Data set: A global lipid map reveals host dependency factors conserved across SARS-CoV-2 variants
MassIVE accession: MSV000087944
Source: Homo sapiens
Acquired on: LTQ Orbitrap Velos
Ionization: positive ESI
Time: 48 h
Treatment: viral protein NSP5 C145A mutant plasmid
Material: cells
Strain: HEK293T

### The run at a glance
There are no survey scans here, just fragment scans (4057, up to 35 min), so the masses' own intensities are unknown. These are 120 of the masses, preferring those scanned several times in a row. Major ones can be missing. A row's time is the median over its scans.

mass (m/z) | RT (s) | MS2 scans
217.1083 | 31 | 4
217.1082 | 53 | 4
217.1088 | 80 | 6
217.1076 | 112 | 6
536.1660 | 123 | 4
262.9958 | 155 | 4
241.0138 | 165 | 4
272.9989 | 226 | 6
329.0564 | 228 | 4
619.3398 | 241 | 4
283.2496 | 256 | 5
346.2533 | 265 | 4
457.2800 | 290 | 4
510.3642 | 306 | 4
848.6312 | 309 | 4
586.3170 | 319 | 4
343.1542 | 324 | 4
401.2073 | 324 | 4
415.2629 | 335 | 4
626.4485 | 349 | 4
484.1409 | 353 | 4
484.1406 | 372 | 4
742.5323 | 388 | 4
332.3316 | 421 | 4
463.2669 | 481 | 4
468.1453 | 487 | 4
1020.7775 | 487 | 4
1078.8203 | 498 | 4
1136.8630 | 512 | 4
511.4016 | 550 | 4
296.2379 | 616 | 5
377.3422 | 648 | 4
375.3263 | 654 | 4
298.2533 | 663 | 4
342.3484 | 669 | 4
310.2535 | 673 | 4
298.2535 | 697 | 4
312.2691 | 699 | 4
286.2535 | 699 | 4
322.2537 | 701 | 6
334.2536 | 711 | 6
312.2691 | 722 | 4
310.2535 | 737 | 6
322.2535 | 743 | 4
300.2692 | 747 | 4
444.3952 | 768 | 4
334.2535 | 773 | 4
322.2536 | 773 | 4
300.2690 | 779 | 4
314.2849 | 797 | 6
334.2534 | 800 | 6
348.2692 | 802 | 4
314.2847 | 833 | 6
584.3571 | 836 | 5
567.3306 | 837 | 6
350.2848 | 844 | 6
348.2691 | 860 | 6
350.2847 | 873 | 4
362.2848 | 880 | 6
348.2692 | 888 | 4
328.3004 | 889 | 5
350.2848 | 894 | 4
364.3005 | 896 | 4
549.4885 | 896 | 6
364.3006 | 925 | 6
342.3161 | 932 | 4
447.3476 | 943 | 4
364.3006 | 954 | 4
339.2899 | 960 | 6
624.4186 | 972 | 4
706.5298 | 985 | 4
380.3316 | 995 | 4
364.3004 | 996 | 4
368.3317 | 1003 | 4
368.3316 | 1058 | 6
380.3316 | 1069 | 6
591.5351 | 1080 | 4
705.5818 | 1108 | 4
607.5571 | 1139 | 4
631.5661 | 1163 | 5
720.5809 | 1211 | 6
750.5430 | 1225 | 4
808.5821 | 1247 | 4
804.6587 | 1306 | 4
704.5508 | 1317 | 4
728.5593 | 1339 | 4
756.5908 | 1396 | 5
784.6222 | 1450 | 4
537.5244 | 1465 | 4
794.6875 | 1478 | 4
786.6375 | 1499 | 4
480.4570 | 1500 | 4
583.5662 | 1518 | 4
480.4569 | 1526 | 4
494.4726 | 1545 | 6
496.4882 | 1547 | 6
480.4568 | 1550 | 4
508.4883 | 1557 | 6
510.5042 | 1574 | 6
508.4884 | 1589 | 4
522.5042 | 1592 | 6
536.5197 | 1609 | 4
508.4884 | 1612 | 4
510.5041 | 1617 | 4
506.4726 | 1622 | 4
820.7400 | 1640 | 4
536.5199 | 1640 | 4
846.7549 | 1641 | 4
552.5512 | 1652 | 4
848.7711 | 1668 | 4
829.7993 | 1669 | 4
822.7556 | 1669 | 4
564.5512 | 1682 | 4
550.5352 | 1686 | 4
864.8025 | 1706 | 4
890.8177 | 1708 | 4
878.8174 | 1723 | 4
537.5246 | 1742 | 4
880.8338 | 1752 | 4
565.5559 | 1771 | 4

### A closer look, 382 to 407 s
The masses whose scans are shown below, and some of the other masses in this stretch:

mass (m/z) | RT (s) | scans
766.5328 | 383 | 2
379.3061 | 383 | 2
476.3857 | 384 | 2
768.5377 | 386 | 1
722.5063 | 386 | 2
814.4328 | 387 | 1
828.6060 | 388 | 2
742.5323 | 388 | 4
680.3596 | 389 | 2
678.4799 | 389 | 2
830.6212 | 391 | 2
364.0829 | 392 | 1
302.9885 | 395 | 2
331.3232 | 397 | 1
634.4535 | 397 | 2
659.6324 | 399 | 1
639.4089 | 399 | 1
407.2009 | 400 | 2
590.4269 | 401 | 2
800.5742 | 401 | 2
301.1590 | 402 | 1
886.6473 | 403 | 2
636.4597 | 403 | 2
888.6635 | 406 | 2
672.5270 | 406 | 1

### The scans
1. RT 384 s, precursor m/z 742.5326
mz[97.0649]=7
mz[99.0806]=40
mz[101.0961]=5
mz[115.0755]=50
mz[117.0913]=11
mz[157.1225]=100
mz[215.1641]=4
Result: Likely formula C37H72O13 ([M+NH4]+, ion C37H76NO13+).
Peaks: 97.0649: C6H9O+ | 99.0806: C6H11O+ | 101.0961: C6H13O+ | 115.0755: C6H11O2+ | 117.0913: C6H13O2+ | 157.1225: C9H17O2+ | 215.1641: C12H23O3+

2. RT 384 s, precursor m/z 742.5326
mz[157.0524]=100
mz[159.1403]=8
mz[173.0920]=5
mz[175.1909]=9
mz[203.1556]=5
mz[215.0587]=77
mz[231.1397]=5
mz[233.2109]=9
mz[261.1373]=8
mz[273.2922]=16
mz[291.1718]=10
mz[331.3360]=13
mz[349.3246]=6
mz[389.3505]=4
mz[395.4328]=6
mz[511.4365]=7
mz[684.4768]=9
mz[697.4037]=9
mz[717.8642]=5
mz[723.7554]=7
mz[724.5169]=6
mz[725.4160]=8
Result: Tentative composition C37H76NO13+. This scan alone may not settle the call.
Peaks: 157.0524: C10H7NO+• | 215.0587: C12H9NO3+• | 233.2109: C13H29O3+ | 331.3360: C24H43+

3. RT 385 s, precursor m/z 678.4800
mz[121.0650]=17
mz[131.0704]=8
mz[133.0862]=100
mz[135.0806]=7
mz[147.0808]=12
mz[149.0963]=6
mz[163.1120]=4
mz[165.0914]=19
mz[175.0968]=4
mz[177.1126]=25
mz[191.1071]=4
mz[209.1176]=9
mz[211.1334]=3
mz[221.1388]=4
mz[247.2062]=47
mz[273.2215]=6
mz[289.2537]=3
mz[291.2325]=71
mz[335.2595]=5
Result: [M+NH4]+ of C35H64O11; a weak lead is CCCCCCCCCc1ccc(OCCOCCOCCOCCOCCOCCOCCOCCOCCOCCO)cc1 or something close to it. Class: Phenol ethers.
Structure candidates for C35H64O11 [M+NH4]+, most likely first: 34% CCCCCCCCCc1ccc(OCCOCCOCCOCCOCCOCCOCCOCCOCCOCCO)cc1 | 6% CC(C)CC(C)CC(C)c1ccc(OCCOCCOCCOCCOCCOCCOCCOCCOCCOCCO)cc1 | 6% CCC(C)CCC(CC)c1ccc(OCCOCCOCCOCCOCCOCCOCCOCCOCCOCCO)cc1 | 4% CCCCCCC(C)(C)c1ccc(OCCOCCOCCOCCOCCOCCOCCOCCOCCOCCO)cc1 | 3% CC(C)CCCCCCc1ccc(OCCOCCOCCOCCOCCOCCOCCOCCOCCOCCO)cc1 | 47% not listed
Peaks: 121.0650: C8H9O+ | 131.0704: C6H11O3+ | 133.0862: C6H13O3+ | 135.0806: C9H11O+ | 147.0808: C10H11O+ | 149.0963: C10H13O+ | 163.1120: C11H15O+ | 165.0914: C10H13O2+ | 175.0968: C8H15O4+ | 177.1126: C8H17O4+ | 191.1071: C12H15O2+ | 209.1176: C12H17O3+ | 247.2062: C17H27O+ | 273.2215: C19H29O+ | 291.2325: C19H31O2+ | 335.2595: C21H35O3+

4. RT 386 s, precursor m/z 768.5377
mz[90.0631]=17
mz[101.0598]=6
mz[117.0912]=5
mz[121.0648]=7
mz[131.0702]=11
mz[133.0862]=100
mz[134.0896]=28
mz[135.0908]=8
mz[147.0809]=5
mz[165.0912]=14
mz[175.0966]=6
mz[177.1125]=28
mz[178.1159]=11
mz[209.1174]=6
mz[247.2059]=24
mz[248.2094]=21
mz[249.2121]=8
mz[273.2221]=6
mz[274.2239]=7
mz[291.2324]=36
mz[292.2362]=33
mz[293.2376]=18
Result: [M+NH4]+ of C39H72O13; a weak lead is CCCCCCCCCc1ccc(OCCOCCOCCOCCOCCOCCOCCOCCOCCOCCOCCOCCO)cc1 or something close to it. The selected precursor is its M+2 isotope peak.

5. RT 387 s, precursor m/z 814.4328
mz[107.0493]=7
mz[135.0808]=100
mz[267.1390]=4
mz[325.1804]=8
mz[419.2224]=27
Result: [M+NH4]+ of C51H56O8; best candidate, uncertain: CC(C)(c1ccc(O)cc1)c1ccc(OCC(O)COc2ccc(C(C)(C)c3ccc(OCC(O)COc4ccc(C(C)(C)c5ccc(O)cc5)cc4)cc3)cc2)cc1. Class: Benzene and substituted derivatives.
Structure candidates for C51H56O8 [M+NH4]+, most likely first: 59% CC(C)(c1ccc(O)cc1)c1ccc(OCC(O)COc2ccc(C(C)(C)c3ccc(OCC(O)COc4ccc(C(C)(C)c5ccc(O)cc5)cc4)cc3)cc2)cc1 | 41% not listed
Peaks: 107.0493: C7H7O+ | 135.0808: C9H11O+ | 325.1804: C21H25O3+ | 419.2224: C27H31O4+

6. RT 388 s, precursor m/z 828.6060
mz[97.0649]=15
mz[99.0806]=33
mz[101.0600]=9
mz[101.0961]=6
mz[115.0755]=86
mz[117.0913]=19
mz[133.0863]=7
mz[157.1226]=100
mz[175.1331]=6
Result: By mass alone: 157.1226 C9H17O2+, 133.0863 C6H13O3+, 117.0913 C6H13O2+, 115.0755 C6H11O2+, 101.0961 C6H13O+, 101.0600 C5H9O2+, 99.0806 C6H11O+, 97.0649 C6H9O+. Formula: undetermined. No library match.

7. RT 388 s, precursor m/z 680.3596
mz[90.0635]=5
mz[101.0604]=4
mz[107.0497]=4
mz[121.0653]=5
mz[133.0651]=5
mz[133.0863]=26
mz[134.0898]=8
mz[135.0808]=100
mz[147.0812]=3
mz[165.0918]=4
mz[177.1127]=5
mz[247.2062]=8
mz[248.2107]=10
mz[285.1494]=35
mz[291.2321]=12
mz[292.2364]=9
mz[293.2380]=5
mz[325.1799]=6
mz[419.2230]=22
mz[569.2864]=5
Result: [M+NH4]+ of C42H46O7; best candidate, uncertain: CC(C)(c1ccc(O)cc1)c1ccc(OCC(O)COc2ccc(C(C)(C)c3ccc(OCC(O)COc4ccccc4)cc3)cc2)cc1. Class: Benzene and substituted derivatives.
Structure candidates for C42H46O7 [M+NH4]+, most likely first: 53% CC(C)(c1ccc(O)cc1)c1ccc(OCC(O)COc2ccc(C(C)(C)c3ccc(OCC(O)COc4ccccc4)cc3)cc2)cc1 | 47% not listed
Peaks: 121.0653: C8H9O+ | 133.0651: C9H9O+ | 135.0808: C9H11O+ | 247.2062: C17H27O+ | 285.1494: C18H21O3+ | 291.2321: C19H31O2+ | 325.1799: C21H25O3+ | 419.2230: C27H31O4+

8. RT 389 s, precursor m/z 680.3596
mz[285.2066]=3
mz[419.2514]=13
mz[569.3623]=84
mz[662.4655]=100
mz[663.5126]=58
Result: The ion is C42H50NO7+. This scan alone may not settle the call. Some main peaks are unassigned, so the spectrum may be mixed.

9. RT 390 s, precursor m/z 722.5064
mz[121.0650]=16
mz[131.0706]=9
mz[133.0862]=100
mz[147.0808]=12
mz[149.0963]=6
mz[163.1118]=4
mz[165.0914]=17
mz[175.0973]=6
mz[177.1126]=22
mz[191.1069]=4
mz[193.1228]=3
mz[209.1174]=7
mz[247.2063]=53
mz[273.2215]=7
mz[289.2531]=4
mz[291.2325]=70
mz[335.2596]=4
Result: [M+NH4]+ of C37H68O12; a weak lead is CCCCCCCCCc1ccc(OCCOCCOCCOCCOCCOCCOCCOCCOCCOCCOCCO)cc1 or something close to it. Class: Phenol ethers.
Structure candidates for C37H68O12 [M+NH4]+, most likely first: 39% CCCCCCCCCc1ccc(OCCOCCOCCOCCOCCOCCOCCOCCOCCOCCOCCO)cc1 | 5% CCCCCCC(C)(C)c1ccc(OCCOCCOCCOCCOCCOCCOCCOCCOCCOCCOCCO)cc1 | 5% CCC(C)CCC(CC)c1ccc(OCCOCCOCCOCCOCCOCCOCCOCCOCCOCCOCCO)cc1 | 4% CCCCCC(C)(CC)c1ccc(OCCOCCOCCOCCOCCOCCOCCOCCOCCOCCOCCO)cc1 | 47% not listed
Peaks: 121.0650: C8H9O+ | 131.0706: C6H11O3+ | 133.0862: C6H13O3+ | 147.0808: C10H11O+ | 149.0963: C10H13O+ | 165.0914: C10H13O2+ | 175.0973: C8H15O4+ | 177.1126: C8H17O4+ | 191.1069: C12H15O2+ | 209.1174: C12H17O3+ | 247.2063: C17H27O+ | 273.2215: C19H29O+ | 289.2531: C20H33O+ | 291.2325: C19H31O2+ | 335.2596: C21H35O3+

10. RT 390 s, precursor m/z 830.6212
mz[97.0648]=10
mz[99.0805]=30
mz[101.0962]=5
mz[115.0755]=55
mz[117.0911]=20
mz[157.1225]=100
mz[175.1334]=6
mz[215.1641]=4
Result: Tentative composition C42H88NO14+.
Structure candidates for C42H84O14 [M+NH4]+, most likely first: 15% C=CCOCC(C)OCC(C)OCC(C)OCC(C)OCC(C)OCC(C)OCC(C)OCC(C)OCC(C)OCC(C)OCC(C)OCC(C)OCC(C)O (in silico) | 85% not listed
Peaks: 97.0648: C6H9O+ | 99.0805: C6H11O+ | 101.0962: C6H13O+ | 115.0755: C6H11O2+ | 117.0911: C6H13O2+ | 157.1225: C9H17O2+ | 175.1334: C9H19O3+

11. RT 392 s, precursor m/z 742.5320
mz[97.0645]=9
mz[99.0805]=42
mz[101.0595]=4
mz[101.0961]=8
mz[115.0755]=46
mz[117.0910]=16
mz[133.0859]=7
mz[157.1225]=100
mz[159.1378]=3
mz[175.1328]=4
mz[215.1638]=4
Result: Likely formula C37H72O13 ([M+NH4]+, ion C37H76NO13+).
Peaks: 97.0645: C6H9O+ | 99.0805: C6H11O+ | 101.0961: C6H13O+ | 115.0755: C6H11O2+ | 117.0910: C6H13O2+ | 133.0859: C6H13O3+ | 157.1225: C9H17O2+ | 215.1638: C12H23O3+

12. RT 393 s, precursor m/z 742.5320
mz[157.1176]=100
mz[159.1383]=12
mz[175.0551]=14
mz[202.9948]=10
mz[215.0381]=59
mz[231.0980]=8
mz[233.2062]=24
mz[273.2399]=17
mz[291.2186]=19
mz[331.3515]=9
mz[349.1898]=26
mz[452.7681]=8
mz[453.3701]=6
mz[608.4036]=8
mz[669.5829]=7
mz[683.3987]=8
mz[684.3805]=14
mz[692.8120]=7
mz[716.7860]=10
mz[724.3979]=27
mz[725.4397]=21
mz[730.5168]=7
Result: Tentative composition C37H76NO13+. This scan alone may not settle the call. Some main peaks are unassigned, so the spectrum may be mixed.

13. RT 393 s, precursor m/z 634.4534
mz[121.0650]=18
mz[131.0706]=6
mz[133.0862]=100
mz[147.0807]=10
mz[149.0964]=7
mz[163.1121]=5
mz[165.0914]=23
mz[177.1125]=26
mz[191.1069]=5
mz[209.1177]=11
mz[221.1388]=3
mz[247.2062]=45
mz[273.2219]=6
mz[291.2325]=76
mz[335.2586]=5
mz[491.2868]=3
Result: [M+NH4]+ of C33H60O10; best candidate, uncertain: Nonoxynol-9, CCCCCCCCCc1ccc(OCCOCCOCCOCCOCCOCCOCCOCCOCCO)cc1. Class: Phenol ethers.
Structure candidates for C33H60O10 [M+NH4]+, most likely first: 52% Nonoxynol-9, CCCCCCCCCc1ccc(OCCOCCOCCOCCOCCOCCOCCOCCOCCO)cc1 | 7% CCC(C)CCC(CC)c1ccc(OCCOCCOCCOCCOCCOCCOCCOCCOCCO)cc1 | 6% CCC(C)CC(C)(CC)c1ccc(OCCOCCOCCOCCOCCOCCOCCOCCOCCO)cc1 | 5% CCCCCCC(C)(C)c1ccc(OCCOCCOCCOCCOCCOCCOCCOCCOCCO)cc1 | 30% not listed
Peaks: 121.0650: C8H9O+ | 131.0706: C6H11O3+ | 133.0862: C6H13O3+ | 147.0807: C10H11O+ | 149.0964: C10H13O+ | 163.1121: C11H15O+ | 165.0914: C10H13O2+ | 177.1125: C8H17O4+ | 191.1069: C12H15O2+ | 209.1177: C12H17O3+ | 247.2062: C17H27O+ | 273.2219: C19H29O+ | 291.2325: C19H31O2+ | 335.2586: C21H35O3+

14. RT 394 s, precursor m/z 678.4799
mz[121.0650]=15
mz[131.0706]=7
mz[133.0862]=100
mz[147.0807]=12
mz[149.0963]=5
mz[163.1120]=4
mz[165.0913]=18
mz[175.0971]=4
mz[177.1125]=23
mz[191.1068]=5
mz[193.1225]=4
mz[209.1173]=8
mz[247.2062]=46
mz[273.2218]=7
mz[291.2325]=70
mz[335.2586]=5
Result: [M+NH4]+ of C35H64O11; a weak lead is CCCCCCCCCc1ccc(OCCOCCOCCOCCOCCOCCOCCOCCOCCOCCO)cc1 or something close to it. Class: Phenol ethers.
Structure candidates for C35H64O11 [M+NH4]+, most likely first: 34% CCCCCCCCCc1ccc(OCCOCCOCCOCCOCCOCCOCCOCCOCCOCCO)cc1 | 6% CC(C)CC(C)CC(C)c1ccc(OCCOCCOCCOCCOCCOCCOCCOCCOCCOCCO)cc1 | 6% CCC(C)CCC(CC)c1ccc(OCCOCCOCCOCCOCCOCCOCCOCCOCCOCCO)cc1 | 4% CCCCCCC(C)(C)c1ccc(OCCOCCOCCOCCOCCOCCOCCOCCOCCOCCO)cc1 | 3% CC(C)CCCCCCc1ccc(OCCOCCOCCOCCOCCOCCOCCOCCOCCOCCO)cc1 | 47% not listed
Peaks: 121.0650: C8H9O+ | 131.0706: C6H11O3+ | 133.0862: C6H13O3+ | 147.0807: C10H11O+ | 149.0963: C10H13O+ | 165.0913: C10H13O2+ | 175.0971: C8H15O4+ | 177.1125: C8H17O4+ | 191.1068: C12H15O2+ | 209.1173: C12H17O3+ | 247.2062: C17H27O+ | 273.2218: C19H29O+ | 291.2325: C19H31O2+ | 335.2586: C21H35O3+

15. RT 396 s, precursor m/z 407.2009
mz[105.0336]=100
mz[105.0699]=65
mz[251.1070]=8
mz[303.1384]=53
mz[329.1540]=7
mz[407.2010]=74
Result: Likely formula C29H26O2 ([M+H]+, ion C29H27O2+). Class: Benzene and substituted derivatives.
Peaks: 105.0336: C7H5O+ | 105.0699: C8H9+ | 251.1070: C17H15O2+ | 303.1384: C21H19O2+ | 329.1540: C23H21O2+ | 407.2010: C29H27O2+ (precursor)

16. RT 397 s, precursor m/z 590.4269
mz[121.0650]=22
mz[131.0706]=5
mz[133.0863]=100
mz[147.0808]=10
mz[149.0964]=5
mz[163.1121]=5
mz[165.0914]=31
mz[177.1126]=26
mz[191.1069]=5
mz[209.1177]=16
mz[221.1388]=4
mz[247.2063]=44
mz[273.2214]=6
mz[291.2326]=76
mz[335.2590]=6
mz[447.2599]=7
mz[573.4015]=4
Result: [M+NH4]+ of C31H56O9; a weak lead is CCCCCCCCCc1ccc(OCCOCCOCCOCCOCCOCCOCCOCCO)cc1 or something close to it.
Structure candidates for C31H56O9 [M+NH4]+, most likely first: 32% CCCCCCCCCc1ccc(OCCOCCOCCOCCOCCOCCOCCOCCO)cc1 | 6% CCCCCCC(C)(C)c1ccc(OCCOCCOCCOCCOCCOCCOCCOCCO)cc1 | 4% CCC(C)CCC(CC)c1ccc(OCCOCCOCCOCCOCCOCCOCCOCCO)cc1 | 4% CCCCC(CCCC)c1ccc(OCCOCCOCCOCCOCCOCCOCCOCCO)cc1 | 3% CCCCCC(C)(CC)c1ccc(OCCOCCOCCOCCOCCOCCOCCOCCO)cc1 | 51% not listed
Peaks: 121.0650: C8H9O+ | 131.0706: C6H11O3+ | 147.0808: C10H11O+ | 149.0964: C10H13O+ | 163.1121: C11H15O+ | 165.0914: C10H13O2+ | 191.1069: C12H15O2+ | 209.1177: C12H17O3+ | 247.2063: C17H27O+ | 273.2214: C19H29O+ | 291.2326: C19H31O2+ | 447.2599: C22H39O9+ | 573.4015: C31H57O9+

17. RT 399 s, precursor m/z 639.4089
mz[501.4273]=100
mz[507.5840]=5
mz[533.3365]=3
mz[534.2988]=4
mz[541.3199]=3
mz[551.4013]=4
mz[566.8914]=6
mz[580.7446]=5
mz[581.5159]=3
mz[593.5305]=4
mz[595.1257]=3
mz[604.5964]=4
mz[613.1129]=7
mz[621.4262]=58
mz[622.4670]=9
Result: Comes out with scan 13, and the two masses fit one molecule, C33H60O10, as [M+NH4]+ there and [M+Na]+ here. [M+Na]+ of C33H60O10: Nonoxynol-9, CCCCCCCCCc1ccc(OCCOCCOCCOCCOCCOCCOCCOCCOCCO)cc1, or an isomer much like it. Class: Phenol ethers. Another ion of the same compound would help confirm this.

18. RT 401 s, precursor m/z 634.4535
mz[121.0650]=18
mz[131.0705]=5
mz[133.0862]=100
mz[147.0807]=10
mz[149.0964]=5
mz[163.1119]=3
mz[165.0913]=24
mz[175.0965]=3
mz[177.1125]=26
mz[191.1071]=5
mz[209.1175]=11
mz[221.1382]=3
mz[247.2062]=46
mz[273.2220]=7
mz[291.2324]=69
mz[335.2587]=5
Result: Elutes with scan 17, and the two masses fit one molecule, C33H60O10, as [M+Na]+ there and [M+NH4]+ here. [M+NH4]+ of C33H60O10; best candidate, uncertain: Nonoxynol-9, CCCCCCCCCc1ccc(OCCOCCOCCOCCOCCOCCOCCOCCOCCO)cc1. Class: Phenol ethers.
Structure candidates for C33H60O10 [M+NH4]+, most likely first: 52% Nonoxynol-9, CCCCCCCCCc1ccc(OCCOCCOCCOCCOCCOCCOCCOCCOCCO)cc1 | 7% CCC(C)CCC(CC)c1ccc(OCCOCCOCCOCCOCCOCCOCCOCCOCCO)cc1 | 6% CCC(C)CC(C)(CC)c1ccc(OCCOCCOCCOCCOCCOCCOCCOCCOCCO)cc1 | 5% CCCCCCC(C)(C)c1ccc(OCCOCCOCCOCCOCCOCCOCCOCCOCCO)cc1 | 30% not listed
Peaks: 121.0650: C8H9O+ | 131.0705: C6H11O3+ | 133.0862: C6H13O3+ | 147.0807: C10H11O+ | 149.0964: C10H13O+ | 165.0913: C10H13O2+ | 177.1125: C8H17O4+ | 191.1071: C12H15O2+ | 209.1175: C12H17O3+ | 247.2062: C17H27O+ | 273.2220: C19H29O+ | 291.2324: C19H31O2+ | 335.2587: C21H35O3+

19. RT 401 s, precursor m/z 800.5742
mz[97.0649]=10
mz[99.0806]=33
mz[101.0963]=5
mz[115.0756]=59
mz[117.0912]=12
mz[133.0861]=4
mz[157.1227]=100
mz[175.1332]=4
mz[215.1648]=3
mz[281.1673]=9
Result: Tentative composition C40H82NO14+.
Peaks: 97.0649: C6H9O+ | 99.0806: C6H11O+ | 101.0963: C6H13O+ | 115.0756: C6H11O2+ | 117.0912: C6H13O2+ | 133.0861: C6H13O3+ | 157.1227: C9H17O2+ | 175.1332: C9H19O3+

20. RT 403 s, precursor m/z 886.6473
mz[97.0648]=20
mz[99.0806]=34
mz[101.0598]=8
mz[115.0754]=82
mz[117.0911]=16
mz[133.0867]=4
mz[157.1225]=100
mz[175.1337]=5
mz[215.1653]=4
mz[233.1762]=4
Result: By mass alone: 157.1225 C9H17O2+, 117.0911 C6H13O2+, 115.0754 C6H11O2+, 101.0598 C5H9O2+, 99.0806 C6H11O+, 97.0648 C6H9O+. Formula: undetermined. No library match.

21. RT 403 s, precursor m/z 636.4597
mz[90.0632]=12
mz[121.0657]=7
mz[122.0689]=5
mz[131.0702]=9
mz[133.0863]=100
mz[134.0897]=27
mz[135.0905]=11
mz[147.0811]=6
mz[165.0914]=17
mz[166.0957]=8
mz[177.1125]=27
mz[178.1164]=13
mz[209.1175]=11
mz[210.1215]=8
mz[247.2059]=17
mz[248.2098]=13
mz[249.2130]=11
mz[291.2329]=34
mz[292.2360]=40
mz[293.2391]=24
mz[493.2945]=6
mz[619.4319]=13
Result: [M+NH4]+ of C33H60O10; probably Nonoxynol-9, CCCCCCCCCc1ccc(OCCOCCOCCOCCOCCOCCOCCOCCOCCO)cc1 or a near isomer. The selected precursor is its M+2 isotope peak.

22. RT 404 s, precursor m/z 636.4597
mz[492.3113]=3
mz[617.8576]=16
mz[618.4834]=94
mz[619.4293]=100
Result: The ion is C33H64NO10+. The selected precursor is its M+2 isotope peak.

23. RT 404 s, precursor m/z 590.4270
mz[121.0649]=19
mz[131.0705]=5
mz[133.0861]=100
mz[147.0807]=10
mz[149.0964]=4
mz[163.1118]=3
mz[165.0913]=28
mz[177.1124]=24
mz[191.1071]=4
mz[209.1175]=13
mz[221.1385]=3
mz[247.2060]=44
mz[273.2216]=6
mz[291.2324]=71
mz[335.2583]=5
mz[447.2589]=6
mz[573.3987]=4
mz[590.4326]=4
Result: [M+NH4]+ of C31H56O9; a weak lead is CCCCCCCCCc1ccc(OCCOCCOCCOCCOCCOCCOCCOCCO)cc1 or something close to it.
Structure candidates for C31H56O9 [M+NH4]+, most likely first: 32% CCCCCCCCCc1ccc(OCCOCCOCCOCCOCCOCCOCCOCCO)cc1 | 6% CCCCCCC(C)(C)c1ccc(OCCOCCOCCOCCOCCOCCOCCOCCO)cc1 | 4% CCC(C)CCC(CC)c1ccc(OCCOCCOCCOCCOCCOCCOCCOCCO)cc1 | 4% CCCCC(CCCC)c1ccc(OCCOCCOCCOCCOCCOCCOCCOCCO)cc1 | 3% CCCCCC(C)(CC)c1ccc(OCCOCCOCCOCCOCCOCCOCCOCCO)cc1 | 51% not listed
Peaks: 121.0649: C8H9O+ | 131.0705: C6H11O3+ | 147.0807: C10H11O+ | 149.0964: C10H13O+ | 165.0913: C10H13O2+ | 191.1071: C12H15O2+ | 209.1175: C12H17O3+ | 247.2060: C17H27O+ | 273.2216: C19H29O+ | 291.2324: C19H31O2+ | 447.2589: C22H39O9+ | 590.4326: C31H60NO9+ (precursor)

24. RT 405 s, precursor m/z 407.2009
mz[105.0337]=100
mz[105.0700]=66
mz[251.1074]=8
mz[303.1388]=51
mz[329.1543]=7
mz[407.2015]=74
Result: Likely formula C29H26O2 ([M+H]+, ion C29H27O2+). Class: Benzene and substituted derivatives.
Peaks: 105.0337: C7H5O+ | 105.0700: C8H9+ | 251.1074: C17H15O2+ | 303.1388: C21H19O2+ | 329.1543: C23H21O2+ | 407.2015: C29H27O2+ (precursor)

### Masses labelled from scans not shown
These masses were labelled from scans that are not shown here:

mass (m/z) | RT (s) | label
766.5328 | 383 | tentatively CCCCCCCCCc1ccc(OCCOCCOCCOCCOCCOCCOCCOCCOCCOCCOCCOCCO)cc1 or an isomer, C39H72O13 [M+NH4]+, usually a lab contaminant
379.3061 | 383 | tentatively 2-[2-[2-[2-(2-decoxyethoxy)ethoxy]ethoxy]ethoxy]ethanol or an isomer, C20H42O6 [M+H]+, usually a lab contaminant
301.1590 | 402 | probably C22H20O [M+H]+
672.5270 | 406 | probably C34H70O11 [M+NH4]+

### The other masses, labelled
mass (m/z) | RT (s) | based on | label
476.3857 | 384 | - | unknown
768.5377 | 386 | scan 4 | perhaps an isotope peak of C39H76NO13+
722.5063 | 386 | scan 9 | tentatively CCCCCCCCCc1ccc(OCCOCCOCCOCCOCCOCCOCCOCCOCCOCCOCCO)cc1 or an isomer, C37H68O12 [M+NH4]+, usually a lab contaminant
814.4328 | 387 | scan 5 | tentatively CC(C)(c1ccc(O)cc1)c1ccc(OCC(O)COc2ccc(C(C)(C)c3ccc(OCC(O)COc4ccc(C(C)(C)c5ccc(O)cc5)cc4)cc3)cc2)cc1, C51H56O8 [M+NH4]+, usually a lab contaminant
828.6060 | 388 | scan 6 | unknown
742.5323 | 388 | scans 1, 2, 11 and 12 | probably C37H72O13 [M+NH4]+
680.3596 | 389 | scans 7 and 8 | tentatively CC(C)(c1ccc(O)cc1)c1ccc(OCC(O)COc2ccc(C(C)(C)c3ccc(OCC(O)COc4ccccc4)cc3)cc2)cc1, C42H46O7 [M+NH4]+
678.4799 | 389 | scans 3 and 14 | tentatively CCCCCCCCCc1ccc(OCCOCCOCCOCCOCCOCCOCCOCCOCCOCCO)cc1 or an isomer, C35H64O11 [M+NH4]+, usually a lab contaminant
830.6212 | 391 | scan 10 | tentatively C42H88NO14+
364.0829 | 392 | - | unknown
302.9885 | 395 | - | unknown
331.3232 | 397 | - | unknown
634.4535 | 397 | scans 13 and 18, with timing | probably [M+NH4]+ of the molecule that gives 639.4089 (likely Nonoxynol-9 or an isomer), usually a lab contaminant
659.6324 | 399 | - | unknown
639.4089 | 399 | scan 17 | likely Nonoxynol-9 or an isomer, C33H60O10 [M+Na]+, usually a lab contaminant
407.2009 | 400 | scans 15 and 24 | probably C29H26O2 [M+H]+
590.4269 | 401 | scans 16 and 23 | tentatively CCCCCCCCCc1ccc(OCCOCCOCCOCCOCCOCCOCCOCCO)cc1 or an isomer, C31H56O9 [M+NH4]+, usually a lab contaminant
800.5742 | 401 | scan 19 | tentatively C40H82NO14+
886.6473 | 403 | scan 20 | unknown
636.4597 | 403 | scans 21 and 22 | perhaps an isotope peak of C33H64NO10+
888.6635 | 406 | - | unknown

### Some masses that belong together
- At 399 s, 2 masses probably come from one molecule, likely Nonoxynol-9 or an isomer (C33H60O10), usually a lab contaminant: 639.4089 [M+Na]+ and 634.4535 [M+NH4]+.